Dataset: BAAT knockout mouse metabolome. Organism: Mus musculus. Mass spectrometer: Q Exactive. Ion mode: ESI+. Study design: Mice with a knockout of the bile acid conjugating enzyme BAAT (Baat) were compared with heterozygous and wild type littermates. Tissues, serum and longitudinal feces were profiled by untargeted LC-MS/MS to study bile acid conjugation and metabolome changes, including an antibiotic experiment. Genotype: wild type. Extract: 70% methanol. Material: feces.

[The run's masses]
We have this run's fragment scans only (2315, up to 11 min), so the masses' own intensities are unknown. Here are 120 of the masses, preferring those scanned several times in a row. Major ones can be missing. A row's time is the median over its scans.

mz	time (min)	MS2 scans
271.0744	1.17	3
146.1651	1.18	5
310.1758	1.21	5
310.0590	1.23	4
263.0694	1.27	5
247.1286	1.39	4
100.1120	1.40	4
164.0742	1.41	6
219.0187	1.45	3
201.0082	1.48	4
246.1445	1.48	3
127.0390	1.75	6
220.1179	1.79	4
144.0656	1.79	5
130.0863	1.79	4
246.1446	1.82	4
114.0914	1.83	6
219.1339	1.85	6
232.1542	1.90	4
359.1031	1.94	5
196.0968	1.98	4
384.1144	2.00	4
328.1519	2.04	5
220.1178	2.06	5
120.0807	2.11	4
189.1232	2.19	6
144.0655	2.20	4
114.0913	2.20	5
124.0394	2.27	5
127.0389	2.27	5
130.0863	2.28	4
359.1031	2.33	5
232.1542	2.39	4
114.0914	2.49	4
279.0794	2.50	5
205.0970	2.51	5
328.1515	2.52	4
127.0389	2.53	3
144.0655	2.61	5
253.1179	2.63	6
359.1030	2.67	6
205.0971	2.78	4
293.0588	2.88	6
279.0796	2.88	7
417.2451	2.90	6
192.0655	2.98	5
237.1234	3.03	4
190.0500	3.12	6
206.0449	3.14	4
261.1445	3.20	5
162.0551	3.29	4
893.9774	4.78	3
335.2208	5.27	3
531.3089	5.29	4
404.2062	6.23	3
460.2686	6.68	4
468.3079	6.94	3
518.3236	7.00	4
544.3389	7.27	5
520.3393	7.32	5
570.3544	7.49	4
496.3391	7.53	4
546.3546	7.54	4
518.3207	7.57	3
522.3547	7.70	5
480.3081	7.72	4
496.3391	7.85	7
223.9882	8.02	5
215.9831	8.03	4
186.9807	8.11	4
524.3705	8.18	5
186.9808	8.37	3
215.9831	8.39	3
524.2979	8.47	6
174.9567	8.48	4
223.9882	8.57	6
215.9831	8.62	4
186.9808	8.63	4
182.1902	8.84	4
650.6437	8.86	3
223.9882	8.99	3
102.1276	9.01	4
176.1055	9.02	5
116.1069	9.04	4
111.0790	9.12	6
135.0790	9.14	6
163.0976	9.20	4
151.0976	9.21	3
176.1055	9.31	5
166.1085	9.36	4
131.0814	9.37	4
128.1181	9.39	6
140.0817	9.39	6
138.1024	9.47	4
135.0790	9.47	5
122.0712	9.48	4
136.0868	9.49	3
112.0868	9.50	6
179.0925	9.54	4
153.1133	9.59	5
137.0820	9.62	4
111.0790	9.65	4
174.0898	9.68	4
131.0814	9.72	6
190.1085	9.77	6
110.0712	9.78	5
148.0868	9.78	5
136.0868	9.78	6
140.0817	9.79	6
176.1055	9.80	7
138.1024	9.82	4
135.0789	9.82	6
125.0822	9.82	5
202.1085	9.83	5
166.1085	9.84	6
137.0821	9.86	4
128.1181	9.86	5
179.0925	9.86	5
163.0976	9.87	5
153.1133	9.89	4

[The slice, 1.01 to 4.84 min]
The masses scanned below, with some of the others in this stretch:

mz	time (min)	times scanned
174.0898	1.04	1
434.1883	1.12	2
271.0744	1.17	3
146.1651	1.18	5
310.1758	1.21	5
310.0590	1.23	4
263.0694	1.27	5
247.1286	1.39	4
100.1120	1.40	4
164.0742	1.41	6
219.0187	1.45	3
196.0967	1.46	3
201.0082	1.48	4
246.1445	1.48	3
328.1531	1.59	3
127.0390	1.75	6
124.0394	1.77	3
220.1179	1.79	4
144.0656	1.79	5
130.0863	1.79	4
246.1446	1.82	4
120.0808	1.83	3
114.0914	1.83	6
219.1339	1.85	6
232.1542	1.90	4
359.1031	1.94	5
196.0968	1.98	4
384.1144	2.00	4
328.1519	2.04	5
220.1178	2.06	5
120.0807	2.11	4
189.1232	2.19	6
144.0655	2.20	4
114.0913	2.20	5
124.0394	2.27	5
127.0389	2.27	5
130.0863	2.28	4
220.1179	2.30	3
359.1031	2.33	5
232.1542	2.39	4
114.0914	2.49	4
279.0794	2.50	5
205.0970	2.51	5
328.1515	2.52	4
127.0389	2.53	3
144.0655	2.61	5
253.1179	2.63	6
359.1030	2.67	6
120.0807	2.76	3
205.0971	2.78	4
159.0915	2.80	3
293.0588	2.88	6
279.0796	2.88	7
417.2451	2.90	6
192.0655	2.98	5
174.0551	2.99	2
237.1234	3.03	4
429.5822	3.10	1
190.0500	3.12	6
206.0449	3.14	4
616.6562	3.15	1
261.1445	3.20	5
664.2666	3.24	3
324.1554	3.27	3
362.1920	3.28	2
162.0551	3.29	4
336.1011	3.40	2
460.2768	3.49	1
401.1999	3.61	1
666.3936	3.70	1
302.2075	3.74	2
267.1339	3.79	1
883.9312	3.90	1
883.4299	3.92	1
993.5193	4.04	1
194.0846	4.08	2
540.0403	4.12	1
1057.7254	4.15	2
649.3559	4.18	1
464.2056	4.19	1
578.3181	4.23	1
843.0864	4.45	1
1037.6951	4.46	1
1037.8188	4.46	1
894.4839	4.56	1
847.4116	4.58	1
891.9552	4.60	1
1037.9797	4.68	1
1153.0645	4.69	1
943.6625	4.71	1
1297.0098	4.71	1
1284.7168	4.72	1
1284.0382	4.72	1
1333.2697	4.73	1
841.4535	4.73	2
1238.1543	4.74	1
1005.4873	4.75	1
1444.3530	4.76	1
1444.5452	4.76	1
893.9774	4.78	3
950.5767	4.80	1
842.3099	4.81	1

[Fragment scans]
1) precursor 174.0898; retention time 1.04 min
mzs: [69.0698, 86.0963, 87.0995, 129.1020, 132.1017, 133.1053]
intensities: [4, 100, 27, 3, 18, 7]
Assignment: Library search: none. No formula scored well. By mass alone: 86.0963 C5H12N+.

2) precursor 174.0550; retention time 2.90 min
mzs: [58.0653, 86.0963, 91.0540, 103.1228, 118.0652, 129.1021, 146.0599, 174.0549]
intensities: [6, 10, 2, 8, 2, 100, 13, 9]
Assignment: Ion formula probably C10H8NO2+. Another ion of the same compound would help confirm this. Much of the strong signal is not assigned to this ion.

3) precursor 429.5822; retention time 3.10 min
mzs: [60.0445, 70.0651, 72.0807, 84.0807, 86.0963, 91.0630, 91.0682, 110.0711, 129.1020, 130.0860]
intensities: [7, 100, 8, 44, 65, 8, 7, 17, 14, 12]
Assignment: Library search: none. No formula scored well. By mass alone: 130.0860 C6H12NO2+, 129.1020 C6H13N2O+, 110.0711 C5H8N3+, 86.0963 C5H12N+, 84.0807 C5H10N+, 72.0807 C4H10N+, 70.0651 C4H8N+, 60.0445 C2H6NO+.

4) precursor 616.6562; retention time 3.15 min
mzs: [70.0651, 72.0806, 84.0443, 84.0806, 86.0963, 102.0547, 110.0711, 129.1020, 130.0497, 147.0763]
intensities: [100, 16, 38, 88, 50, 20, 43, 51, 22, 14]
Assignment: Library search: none. No formula scored well. By mass alone: 147.0763 C5H11N2O3+, 130.0497 C5H8NO3+, 129.1020 C6H13N2O+, 110.0711 C5H8N3+, 102.0547 C4H8NO2+, 86.0963 C5H12N+, 84.0806 C5H10N+, 84.0443 C4H6NO+, 72.0806 C4H10N+, 70.0651 C4H8N+.

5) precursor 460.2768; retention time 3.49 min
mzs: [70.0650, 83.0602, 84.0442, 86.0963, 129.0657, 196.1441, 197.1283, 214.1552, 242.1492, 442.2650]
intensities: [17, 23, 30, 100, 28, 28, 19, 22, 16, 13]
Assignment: C20H38N5O7+; most likely C20H37N5O7 as [M+H]+. No structure assigned.
Peaks:
- 70.0650 C4H8N+
- 83.0602 C4H7N2+
- 84.0442 C4H6NO+
- 86.0963 C5H12N+
- 129.0657 C5H9N2O2+
- 196.1441 C10H18N3O+
- 197.1283 C10H17N2O2+
- 214.1552 C10H20N3O2+
- 242.1492 C11H20N3O3+
- 442.2650 C20H36N5O6+ (loss of H2O)

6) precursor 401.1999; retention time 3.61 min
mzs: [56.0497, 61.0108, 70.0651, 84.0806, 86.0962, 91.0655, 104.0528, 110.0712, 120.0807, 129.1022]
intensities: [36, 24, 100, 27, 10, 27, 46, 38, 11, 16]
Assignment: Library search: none. Ranked ion formulas (unconfirmed): C21H29N4O2S+, score 0.22. By mass alone: 129.1022 C6H13N2O+, 120.0807 C8H10N+, 110.0712 C5H8N3+, 86.0962 C5H12N+, 84.0806 C5H10N+, 70.0651 C4H8N+, 56.0497 C3H6N+.

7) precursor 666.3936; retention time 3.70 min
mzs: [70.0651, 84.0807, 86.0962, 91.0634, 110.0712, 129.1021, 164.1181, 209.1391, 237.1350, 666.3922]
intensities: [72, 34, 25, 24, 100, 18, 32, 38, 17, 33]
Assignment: C30H52N9O8+; most likely C30H51N9O8 as [M+H]+. No structure assigned.
Peaks:
- 70.0651 C4H8N+
- 84.0807 C5H10N+
- 86.0962 C5H12N+
- 110.0712 C5H8N3+
- 129.1021 C6H13N2O+
- 164.1181 C9H14N3+
- 237.1350 C11H17N4O2+
- 666.3922 precursor

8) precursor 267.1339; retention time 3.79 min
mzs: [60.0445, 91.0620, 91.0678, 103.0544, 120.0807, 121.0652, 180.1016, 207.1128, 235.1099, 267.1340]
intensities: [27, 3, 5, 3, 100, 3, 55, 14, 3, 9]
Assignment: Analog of 3-hydroxypentanoyl phenylalanine (CCC(O)CC(=O)NC(Cc1ccccc1)C(=O)O); mass difference +0.9952, +N -CH. So [M+H]+ of C13H18N2O4. The scaffold is a hypothesis.
Peaks:
- 60.0445 C2H6NO+
- 103.0544 C8H7+ (loss of C5H12N2O4)
- 120.0807 C8H10N+ (loss of C5H9NO4)
- 121.0652 C8H9O+ (loss of C5H10N2O3)
- 180.1016 C10H14NO2+ (loss of C3H5NO2)
- 207.1128 C11H15N2O2+ (loss of C2H4O2)
- 267.1340 precursor

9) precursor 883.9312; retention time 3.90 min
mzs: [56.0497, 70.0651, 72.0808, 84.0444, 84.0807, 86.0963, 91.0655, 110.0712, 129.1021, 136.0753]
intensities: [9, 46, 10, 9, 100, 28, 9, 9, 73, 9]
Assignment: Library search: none. No formula scored well. By mass alone: 136.0753 C8H10NO+, 129.1021 C6H13N2O+, 110.0712 C5H8N3+, 86.0963 C5H12N+, 84.0807 C5H10N+, 84.0444 C4H6NO+, 72.0808 C4H10N+, 70.0651 C4H8N+, 56.0497 C3H6N+.

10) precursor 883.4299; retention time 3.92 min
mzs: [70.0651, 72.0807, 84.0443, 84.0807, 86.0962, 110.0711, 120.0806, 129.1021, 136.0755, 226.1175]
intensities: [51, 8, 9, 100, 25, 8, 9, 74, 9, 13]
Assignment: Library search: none. No formula scored well. By mass alone: 136.0755 C8H10NO+, 129.1021 C6H13N2O+, 120.0806 C8H10N+, 110.0711 C5H8N3+, 86.0962 C5H12N+, 84.0807 C5H10N+, 84.0443 C4H6NO+, 72.0807 C4H10N+, 70.0651 C4H8N+.

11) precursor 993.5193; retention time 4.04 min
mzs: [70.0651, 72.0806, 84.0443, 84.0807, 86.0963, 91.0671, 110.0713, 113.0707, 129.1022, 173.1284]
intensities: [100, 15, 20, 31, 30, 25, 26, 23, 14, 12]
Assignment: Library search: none. No formula scored well. By mass alone: 173.1284 C8H17N2O2+, 129.1022 C6H13N2O+, 113.0707 C5H9N2O+, 110.0713 C5H8N3+, 86.0963 C5H12N+, 84.0807 C5H10N+, 84.0443 C4H6NO+, 72.0806 C4H10N+, 70.0651 C4H8N+.

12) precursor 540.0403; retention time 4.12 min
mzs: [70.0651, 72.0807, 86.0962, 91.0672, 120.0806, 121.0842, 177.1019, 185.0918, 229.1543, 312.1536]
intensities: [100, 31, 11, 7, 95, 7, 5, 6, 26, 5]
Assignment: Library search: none. No formula scored well. By mass alone: 120.0806 C8H10N+, 86.0962 C5H12N+, 72.0807 C4H10N+, 70.0651 C4H8N+.

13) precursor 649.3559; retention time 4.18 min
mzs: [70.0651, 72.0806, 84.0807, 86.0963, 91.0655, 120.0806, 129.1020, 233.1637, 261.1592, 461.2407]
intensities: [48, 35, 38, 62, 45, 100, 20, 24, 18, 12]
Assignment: C31H49N6O9+; most likely C31H48N6O9 as [M+H]+. No structure assigned.
Peaks:
- 70.0651 C4H8N+
- 72.0806 C4H10N+
- 84.0807 C5H10N+
- 86.0963 C5H12N+
- 120.0806 C8H10N+
- 129.1020 C6H13N2O+
- 233.1637 C14H21N2O+
- 261.1592 C15H21N2O2+
- 461.2407 C25H35NO7+•
Ranked candidates for C31H48N6O9 [M+H]+:
- CC(C)CC(NC(=O)C(N)Cc1ccccc1)C(=O)NC(CCC(=O)O)C(=O)NC(C)C(=O)NC(C(=O)NC(C)C(=O)O)C(C)C (in silico) (11%)
- none of these (89%)

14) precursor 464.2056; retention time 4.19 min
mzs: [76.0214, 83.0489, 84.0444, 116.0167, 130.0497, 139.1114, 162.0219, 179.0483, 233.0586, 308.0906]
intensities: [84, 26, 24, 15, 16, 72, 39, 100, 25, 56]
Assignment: C19H33N3O8S, [M+H]+: 4-hydroxynonenal glutathione or an isomer (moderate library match). CCCCCC(O)C(CC=O)SCC(NC(=O)CCC(N)C(=O)O)C(=O)NCC(=O)O.
Peaks:
- 76.0214 C2H6NS+
- 83.0489 C5H7O+
- 84.0444 C4H6NO+
- 116.0167 C4H6NOS+
- 130.0497 C5H8NO3+
- 139.1114 C9H15O+
- 162.0219 C5H8NO3S+
- 308.0906 C10H18N3O6S+ (loss of C9H16O2)

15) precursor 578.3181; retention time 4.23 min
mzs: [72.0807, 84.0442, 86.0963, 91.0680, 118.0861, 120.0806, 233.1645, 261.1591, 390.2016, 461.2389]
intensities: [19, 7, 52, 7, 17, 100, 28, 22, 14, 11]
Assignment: C28H44N5O8+; most likely C28H43N5O8 as [M+H]+. No structure assigned. Class: Carboxylic acids and derivatives.
Peaks:
- 72.0807 C4H10N+
- 84.0442 C4H6NO+
- 86.0963 C5H12N+
- 118.0861 C5H12NO2+
- 120.0806 C8H10N+
- 233.1645 C14H21N2O+
- 261.1591 C15H21N2O2+
- 390.2016 C20H28N3O5+ (loss of C8H16N2O3)
- 461.2389 C23H33N4O6+ (loss of C5H11NO2)
Ranked candidates for C28H43N5O8 [M+H]+:
- CC(C)CC(NC(=O)C(N)Cc1ccccc1)C(=O)NC(CCC(=O)O)C(=O)NC(C)C(=O)NC(C(=O)O)C(C)C (in silico) (16%)
- none of these (84%)

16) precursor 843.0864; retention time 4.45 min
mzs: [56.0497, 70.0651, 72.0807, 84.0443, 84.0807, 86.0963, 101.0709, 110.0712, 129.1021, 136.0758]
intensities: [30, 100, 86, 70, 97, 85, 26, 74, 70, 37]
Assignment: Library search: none. No formula scored well. By mass alone: 136.0758 C8H10NO+, 129.1021 C6H13N2O+, 110.0712 C5H8N3+, 101.0709 C4H9N2O+, 86.0963 C5H12N+, 84.0807 C5H10N+, 84.0443 C4H6NO+, 72.0807 C4H10N+, 70.0651 C4H8N+, 56.0497 C3H6N+.

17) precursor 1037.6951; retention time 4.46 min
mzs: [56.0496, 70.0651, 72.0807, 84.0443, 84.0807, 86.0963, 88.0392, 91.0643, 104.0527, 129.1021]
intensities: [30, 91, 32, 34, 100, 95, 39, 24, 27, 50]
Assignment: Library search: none. No formula scored well. By mass alone: 129.1021 C6H13N2O+, 88.0392 C3H6NO2+, 86.0963 C5H12N+, 84.0807 C5H10N+, 84.0443 C4H6NO+, 72.0807 C4H10N+, 70.0651 C4H8N+, 56.0496 C3H6N+.

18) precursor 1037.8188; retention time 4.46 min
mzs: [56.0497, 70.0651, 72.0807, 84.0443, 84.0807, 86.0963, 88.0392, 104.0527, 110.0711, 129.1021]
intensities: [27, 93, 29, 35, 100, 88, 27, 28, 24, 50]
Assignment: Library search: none. No formula scored well. By mass alone: 129.1021 C6H13N2O+, 110.0711 C5H8N3+, 88.0392 C3H6NO2+, 86.0963 C5H12N+, 84.0807 C5H10N+, 84.0443 C4H6NO+, 72.0807 C4H10N+, 70.0651 C4H8N+, 56.0497 C3H6N+.

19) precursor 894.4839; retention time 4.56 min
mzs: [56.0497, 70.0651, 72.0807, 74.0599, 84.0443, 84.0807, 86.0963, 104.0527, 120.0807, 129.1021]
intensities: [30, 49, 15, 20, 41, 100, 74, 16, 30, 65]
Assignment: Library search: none. No formula scored well. By mass alone: 129.1021 C6H13N2O+, 120.0807 C8H10N+, 86.0963 C5H12N+, 84.0807 C5H10N+, 84.0443 C4H6NO+, 74.0599 C3H8NO+, 72.0807 C4H10N+, 70.0651 C4H8N+, 56.0497 C3H6N+.

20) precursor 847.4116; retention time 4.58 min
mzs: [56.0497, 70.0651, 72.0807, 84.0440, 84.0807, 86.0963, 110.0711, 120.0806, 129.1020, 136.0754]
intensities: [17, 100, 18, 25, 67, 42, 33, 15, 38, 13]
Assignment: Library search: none. No formula scored well. By mass alone: 136.0754 C8H10NO+, 129.1020 C6H13N2O+, 120.0806 C8H10N+, 110.0711 C5H8N3+, 86.0963 C5H12N+, 84.0807 C5H10N+, 84.0440 C4H6NO+, 72.0807 C4H10N+, 70.0651 C4H8N+, 56.0497 C3H6N+.

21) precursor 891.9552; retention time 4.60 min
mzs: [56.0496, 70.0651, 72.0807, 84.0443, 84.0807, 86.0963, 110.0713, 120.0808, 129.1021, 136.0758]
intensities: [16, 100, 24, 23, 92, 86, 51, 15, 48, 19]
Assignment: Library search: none. No formula scored well. By mass alone: 136.0758 C8H10NO+, 129.1021 C6H13N2O+, 120.0808 C8H10N+, 110.0713 C5H8N3+, 86.0963 C5H12N+, 84.0807 C5H10N+, 84.0443 C4H6NO+, 72.0807 C4H10N+, 70.0651 C4H8N+, 56.0496 C3H6N+.

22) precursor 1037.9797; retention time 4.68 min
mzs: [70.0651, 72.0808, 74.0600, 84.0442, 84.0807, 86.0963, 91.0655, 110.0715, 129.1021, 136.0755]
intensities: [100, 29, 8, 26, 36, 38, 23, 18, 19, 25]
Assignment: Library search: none. No formula scored well. By mass alone: 136.0755 C8H10NO+, 129.1021 C6H13N2O+, 110.0715 C5H8N3+, 86.0963 C5H12N+, 84.0807 C5H10N+, 84.0442 C4H6NO+, 74.0600 C3H8NO+, 72.0808 C4H10N+, 70.0651 C4H8N+.

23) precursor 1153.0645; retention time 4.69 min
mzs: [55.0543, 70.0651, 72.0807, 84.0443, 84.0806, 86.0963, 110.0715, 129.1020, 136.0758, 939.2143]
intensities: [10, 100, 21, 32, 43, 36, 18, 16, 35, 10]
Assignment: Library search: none. No formula scored well. By mass alone: 136.0758 C8H10NO+, 129.1020 C6H13N2O+, 110.0715 C5H8N3+, 86.0963 C5H12N+, 84.0806 C5H10N+, 84.0443 C4H6NO+, 72.0807 C4H10N+, 70.0651 C4H8N+, 55.0543 C4H7+.

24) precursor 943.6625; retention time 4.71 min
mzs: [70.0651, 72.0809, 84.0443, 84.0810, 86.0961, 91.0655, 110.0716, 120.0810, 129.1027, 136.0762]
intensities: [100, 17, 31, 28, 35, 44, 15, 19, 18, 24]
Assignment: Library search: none. No formula scored well. By mass alone: 120.0810 C8H10N+, 86.0961 C5H12N+, 84.0810 C5H10N+, 84.0443 C4H6NO+, 72.0809 C4H10N+, 70.0651 C4H8N+.

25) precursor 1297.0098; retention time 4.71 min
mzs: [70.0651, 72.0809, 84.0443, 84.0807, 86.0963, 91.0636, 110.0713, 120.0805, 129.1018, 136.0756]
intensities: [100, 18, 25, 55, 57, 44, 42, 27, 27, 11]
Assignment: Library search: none. No formula scored well. By mass alone: 136.0756 C8H10NO+, 129.1018 C6H13N2O+, 120.0805 C8H10N+, 110.0713 C5H8N3+, 86.0963 C5H12N+, 84.0807 C5H10N+, 84.0443 C4H6NO+, 72.0809 C4H10N+, 70.0651 C4H8N+.

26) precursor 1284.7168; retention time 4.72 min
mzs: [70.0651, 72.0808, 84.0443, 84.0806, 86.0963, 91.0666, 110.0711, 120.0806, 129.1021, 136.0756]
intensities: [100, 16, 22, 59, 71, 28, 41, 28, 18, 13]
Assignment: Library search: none. No formula scored well. By mass alone: 136.0756 C8H10NO+, 129.1021 C6H13N2O+, 120.0806 C8H10N+, 110.0711 C5H8N3+, 86.0963 C5H12N+, 84.0806 C5H10N+, 84.0443 C4H6NO+, 72.0808 C4H10N+, 70.0651 C4H8N+.

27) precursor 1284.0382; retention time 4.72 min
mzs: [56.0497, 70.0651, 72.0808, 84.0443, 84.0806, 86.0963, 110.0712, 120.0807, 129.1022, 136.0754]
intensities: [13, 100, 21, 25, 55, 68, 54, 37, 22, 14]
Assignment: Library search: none. No formula scored well. By mass alone: 136.0754 C8H10NO+, 129.1022 C6H13N2O+, 120.0807 C8H10N+, 110.0712 C5H8N3+, 86.0963 C5H12N+, 84.0806 C5H10N+, 84.0443 C4H6NO+, 72.0808 C4H10N+, 70.0651 C4H8N+, 56.0497 C3H6N+.

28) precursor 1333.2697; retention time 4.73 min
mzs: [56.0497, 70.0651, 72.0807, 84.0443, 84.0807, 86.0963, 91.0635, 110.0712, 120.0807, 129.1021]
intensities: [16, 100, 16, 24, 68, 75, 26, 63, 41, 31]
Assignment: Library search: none. No formula scored well. By mass alone: 129.1021 C6H13N2O+, 120.0807 C8H10N+, 110.0712 C5H8N3+, 86.0963 C5H12N+, 84.0807 C5H10N+, 84.0443 C4H6NO+, 72.0807 C4H10N+, 70.0651 C4H8N+, 56.0497 C3H6N+.

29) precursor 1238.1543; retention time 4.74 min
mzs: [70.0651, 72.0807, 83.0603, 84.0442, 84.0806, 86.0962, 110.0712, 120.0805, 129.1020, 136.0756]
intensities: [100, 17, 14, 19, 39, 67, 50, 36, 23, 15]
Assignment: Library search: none. No formula scored well. By mass alone: 136.0756 C8H10NO+, 129.1020 C6H13N2O+, 120.0805 C8H10N+, 110.0712 C5H8N3+, 86.0962 C5H12N+, 84.0806 C5H10N+, 84.0442 C4H6NO+, 83.0603 C4H7N2+, 72.0807 C4H10N+, 70.0651 C4H8N+.

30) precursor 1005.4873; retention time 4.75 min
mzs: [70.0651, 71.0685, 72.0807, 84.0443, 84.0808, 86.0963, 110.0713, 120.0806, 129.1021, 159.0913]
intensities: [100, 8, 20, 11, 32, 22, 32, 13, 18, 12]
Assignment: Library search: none. No formula scored well. By mass alone: 159.0913 C10H11N2+, 129.1021 C6H13N2O+, 120.0806 C8H10N+, 110.0713 C5H8N3+, 86.0963 C5H12N+, 84.0808 C5H10N+, 84.0443 C4H6NO+, 72.0807 C4H10N+, 70.0651 C4H8N+.

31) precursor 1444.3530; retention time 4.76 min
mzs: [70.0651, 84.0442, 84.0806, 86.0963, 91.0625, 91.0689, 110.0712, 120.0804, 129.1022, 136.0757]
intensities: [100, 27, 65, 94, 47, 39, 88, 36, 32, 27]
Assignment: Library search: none. No formula scored well. By mass alone: 136.0757 C8H10NO+, 129.1022 C6H13N2O+, 120.0804 C8H10N+, 110.0712 C5H8N3+, 86.0963 C5H12N+, 84.0806 C5H10N+, 84.0442 C4H6NO+, 70.0651 C4H8N+.

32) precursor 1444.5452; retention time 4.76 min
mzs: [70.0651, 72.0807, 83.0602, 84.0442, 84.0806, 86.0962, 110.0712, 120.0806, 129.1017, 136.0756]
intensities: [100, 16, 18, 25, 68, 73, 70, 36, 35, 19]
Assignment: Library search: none. No formula scored well. By mass alone: 136.0756 C8H10NO+, 129.1017 C6H13N2O+, 120.0806 C8H10N+, 110.0712 C5H8N3+, 86.0962 C5H12N+, 84.0806 C5H10N+, 84.0442 C4H6NO+, 83.0602 C4H7N2+, 72.0807 C4H10N+, 70.0651 C4H8N+.

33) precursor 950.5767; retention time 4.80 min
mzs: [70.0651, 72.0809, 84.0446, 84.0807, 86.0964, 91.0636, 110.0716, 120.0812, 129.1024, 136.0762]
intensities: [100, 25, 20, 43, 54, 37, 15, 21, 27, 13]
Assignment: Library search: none. No formula scored well. By mass alone: 129.1024 C6H13N2O+, 120.0812 C8H10N+, 86.0964 C5H12N+, 84.0807 C5H10N+, 84.0446 C4H6NO+, 72.0809 C4H10N+, 70.0651 C4H8N+.

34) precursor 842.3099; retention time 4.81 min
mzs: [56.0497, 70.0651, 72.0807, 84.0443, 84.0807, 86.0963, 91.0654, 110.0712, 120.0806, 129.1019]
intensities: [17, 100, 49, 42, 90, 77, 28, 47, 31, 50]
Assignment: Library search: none. No formula scored well. By mass alone: 129.1019 C6H13N2O+, 120.0806 C8H10N+, 110.0712 C5H8N3+, 86.0963 C5H12N+, 84.0807 C5H10N+, 84.0443 C4H6NO+, 72.0807 C4H10N+, 70.0651 C4H8N+, 56.0497 C3H6N+.

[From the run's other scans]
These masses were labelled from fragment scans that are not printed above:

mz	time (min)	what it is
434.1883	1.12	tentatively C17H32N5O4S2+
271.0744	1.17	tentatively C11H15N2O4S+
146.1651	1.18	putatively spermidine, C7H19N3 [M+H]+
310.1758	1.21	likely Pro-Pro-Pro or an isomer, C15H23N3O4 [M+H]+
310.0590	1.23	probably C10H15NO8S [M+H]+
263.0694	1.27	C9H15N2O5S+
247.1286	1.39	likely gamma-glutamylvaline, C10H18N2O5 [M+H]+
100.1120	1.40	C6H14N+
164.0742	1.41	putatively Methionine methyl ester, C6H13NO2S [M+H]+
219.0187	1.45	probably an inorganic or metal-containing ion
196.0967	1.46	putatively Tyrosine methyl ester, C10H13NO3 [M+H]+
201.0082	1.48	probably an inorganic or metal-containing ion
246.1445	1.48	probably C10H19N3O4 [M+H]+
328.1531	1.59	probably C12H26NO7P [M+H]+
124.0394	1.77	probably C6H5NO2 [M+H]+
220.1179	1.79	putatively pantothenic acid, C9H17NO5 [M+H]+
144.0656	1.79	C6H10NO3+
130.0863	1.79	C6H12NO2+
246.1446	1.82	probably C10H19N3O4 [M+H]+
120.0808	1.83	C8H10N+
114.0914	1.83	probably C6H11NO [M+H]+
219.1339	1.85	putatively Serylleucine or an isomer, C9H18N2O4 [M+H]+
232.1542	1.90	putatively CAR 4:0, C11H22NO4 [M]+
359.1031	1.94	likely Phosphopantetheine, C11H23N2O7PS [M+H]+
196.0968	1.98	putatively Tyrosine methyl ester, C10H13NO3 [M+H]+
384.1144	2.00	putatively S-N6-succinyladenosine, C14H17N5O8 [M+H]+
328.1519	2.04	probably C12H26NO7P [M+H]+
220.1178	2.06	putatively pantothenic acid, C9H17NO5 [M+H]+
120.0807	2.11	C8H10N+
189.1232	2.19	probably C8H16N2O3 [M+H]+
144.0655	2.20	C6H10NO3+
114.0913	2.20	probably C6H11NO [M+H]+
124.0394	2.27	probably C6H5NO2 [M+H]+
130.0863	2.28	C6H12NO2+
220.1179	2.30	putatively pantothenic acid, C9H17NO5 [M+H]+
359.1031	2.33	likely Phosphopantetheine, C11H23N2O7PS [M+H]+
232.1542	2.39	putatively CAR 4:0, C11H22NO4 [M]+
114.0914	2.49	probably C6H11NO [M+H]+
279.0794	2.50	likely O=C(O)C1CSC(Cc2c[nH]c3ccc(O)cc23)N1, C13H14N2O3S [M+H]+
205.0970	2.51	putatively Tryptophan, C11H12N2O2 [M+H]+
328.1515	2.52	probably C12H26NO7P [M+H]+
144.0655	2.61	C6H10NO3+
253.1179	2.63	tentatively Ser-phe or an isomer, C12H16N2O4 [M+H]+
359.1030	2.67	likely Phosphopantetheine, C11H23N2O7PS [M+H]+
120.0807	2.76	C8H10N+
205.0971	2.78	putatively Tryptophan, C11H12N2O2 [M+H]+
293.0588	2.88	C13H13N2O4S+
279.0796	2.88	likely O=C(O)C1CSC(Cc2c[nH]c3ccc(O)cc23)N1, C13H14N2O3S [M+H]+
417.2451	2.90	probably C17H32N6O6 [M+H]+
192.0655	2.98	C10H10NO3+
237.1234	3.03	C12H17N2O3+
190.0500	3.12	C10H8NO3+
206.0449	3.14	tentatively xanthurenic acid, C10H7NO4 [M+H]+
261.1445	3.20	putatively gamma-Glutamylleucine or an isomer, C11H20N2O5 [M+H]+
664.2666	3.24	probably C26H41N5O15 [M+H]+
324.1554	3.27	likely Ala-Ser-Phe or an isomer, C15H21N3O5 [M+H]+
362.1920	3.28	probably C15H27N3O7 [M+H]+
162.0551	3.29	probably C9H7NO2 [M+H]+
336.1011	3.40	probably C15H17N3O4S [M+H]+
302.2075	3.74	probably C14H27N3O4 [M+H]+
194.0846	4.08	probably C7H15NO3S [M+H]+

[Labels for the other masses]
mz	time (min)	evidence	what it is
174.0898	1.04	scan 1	unlabelled
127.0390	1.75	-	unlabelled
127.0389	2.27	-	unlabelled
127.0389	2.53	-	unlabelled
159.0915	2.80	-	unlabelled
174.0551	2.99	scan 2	tentatively C10H8NO2+ (the spectrum may be mixed)
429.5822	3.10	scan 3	unlabelled
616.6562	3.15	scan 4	unlabelled
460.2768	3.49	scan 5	probably C20H37N5O7 [M+H]+
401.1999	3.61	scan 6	unlabelled
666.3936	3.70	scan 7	probably C30H51N9O8 [M+H]+
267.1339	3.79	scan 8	probably C13H18N2O4 [M+H]+
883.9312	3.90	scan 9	unlabelled
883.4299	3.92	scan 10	unlabelled
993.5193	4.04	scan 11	unlabelled
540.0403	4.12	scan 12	unlabelled
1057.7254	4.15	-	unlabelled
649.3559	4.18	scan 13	probably C31H48N6O9 [M+H]+
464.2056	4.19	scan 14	tentatively 4-hydroxynonenal glutathione or an isomer, C19H33N3O8S [M+H]+
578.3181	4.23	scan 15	probably C28H43N5O8 [M+H]+
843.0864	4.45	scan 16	unlabelled
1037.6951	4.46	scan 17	unlabelled
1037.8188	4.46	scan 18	unlabelled
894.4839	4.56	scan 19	unlabelled
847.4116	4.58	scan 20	unlabelled
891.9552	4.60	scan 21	unlabelled
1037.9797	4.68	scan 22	unlabelled
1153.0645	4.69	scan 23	unlabelled
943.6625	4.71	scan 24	unlabelled
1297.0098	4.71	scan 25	unlabelled
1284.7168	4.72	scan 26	unlabelled
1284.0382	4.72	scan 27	unlabelled
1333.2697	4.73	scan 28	unlabelled
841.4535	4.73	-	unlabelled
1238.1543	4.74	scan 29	unlabelled
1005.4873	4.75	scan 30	unlabelled
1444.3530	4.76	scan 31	unlabelled
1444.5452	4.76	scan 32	unlabelled
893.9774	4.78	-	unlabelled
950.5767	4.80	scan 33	unlabelled
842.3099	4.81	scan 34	unlabelled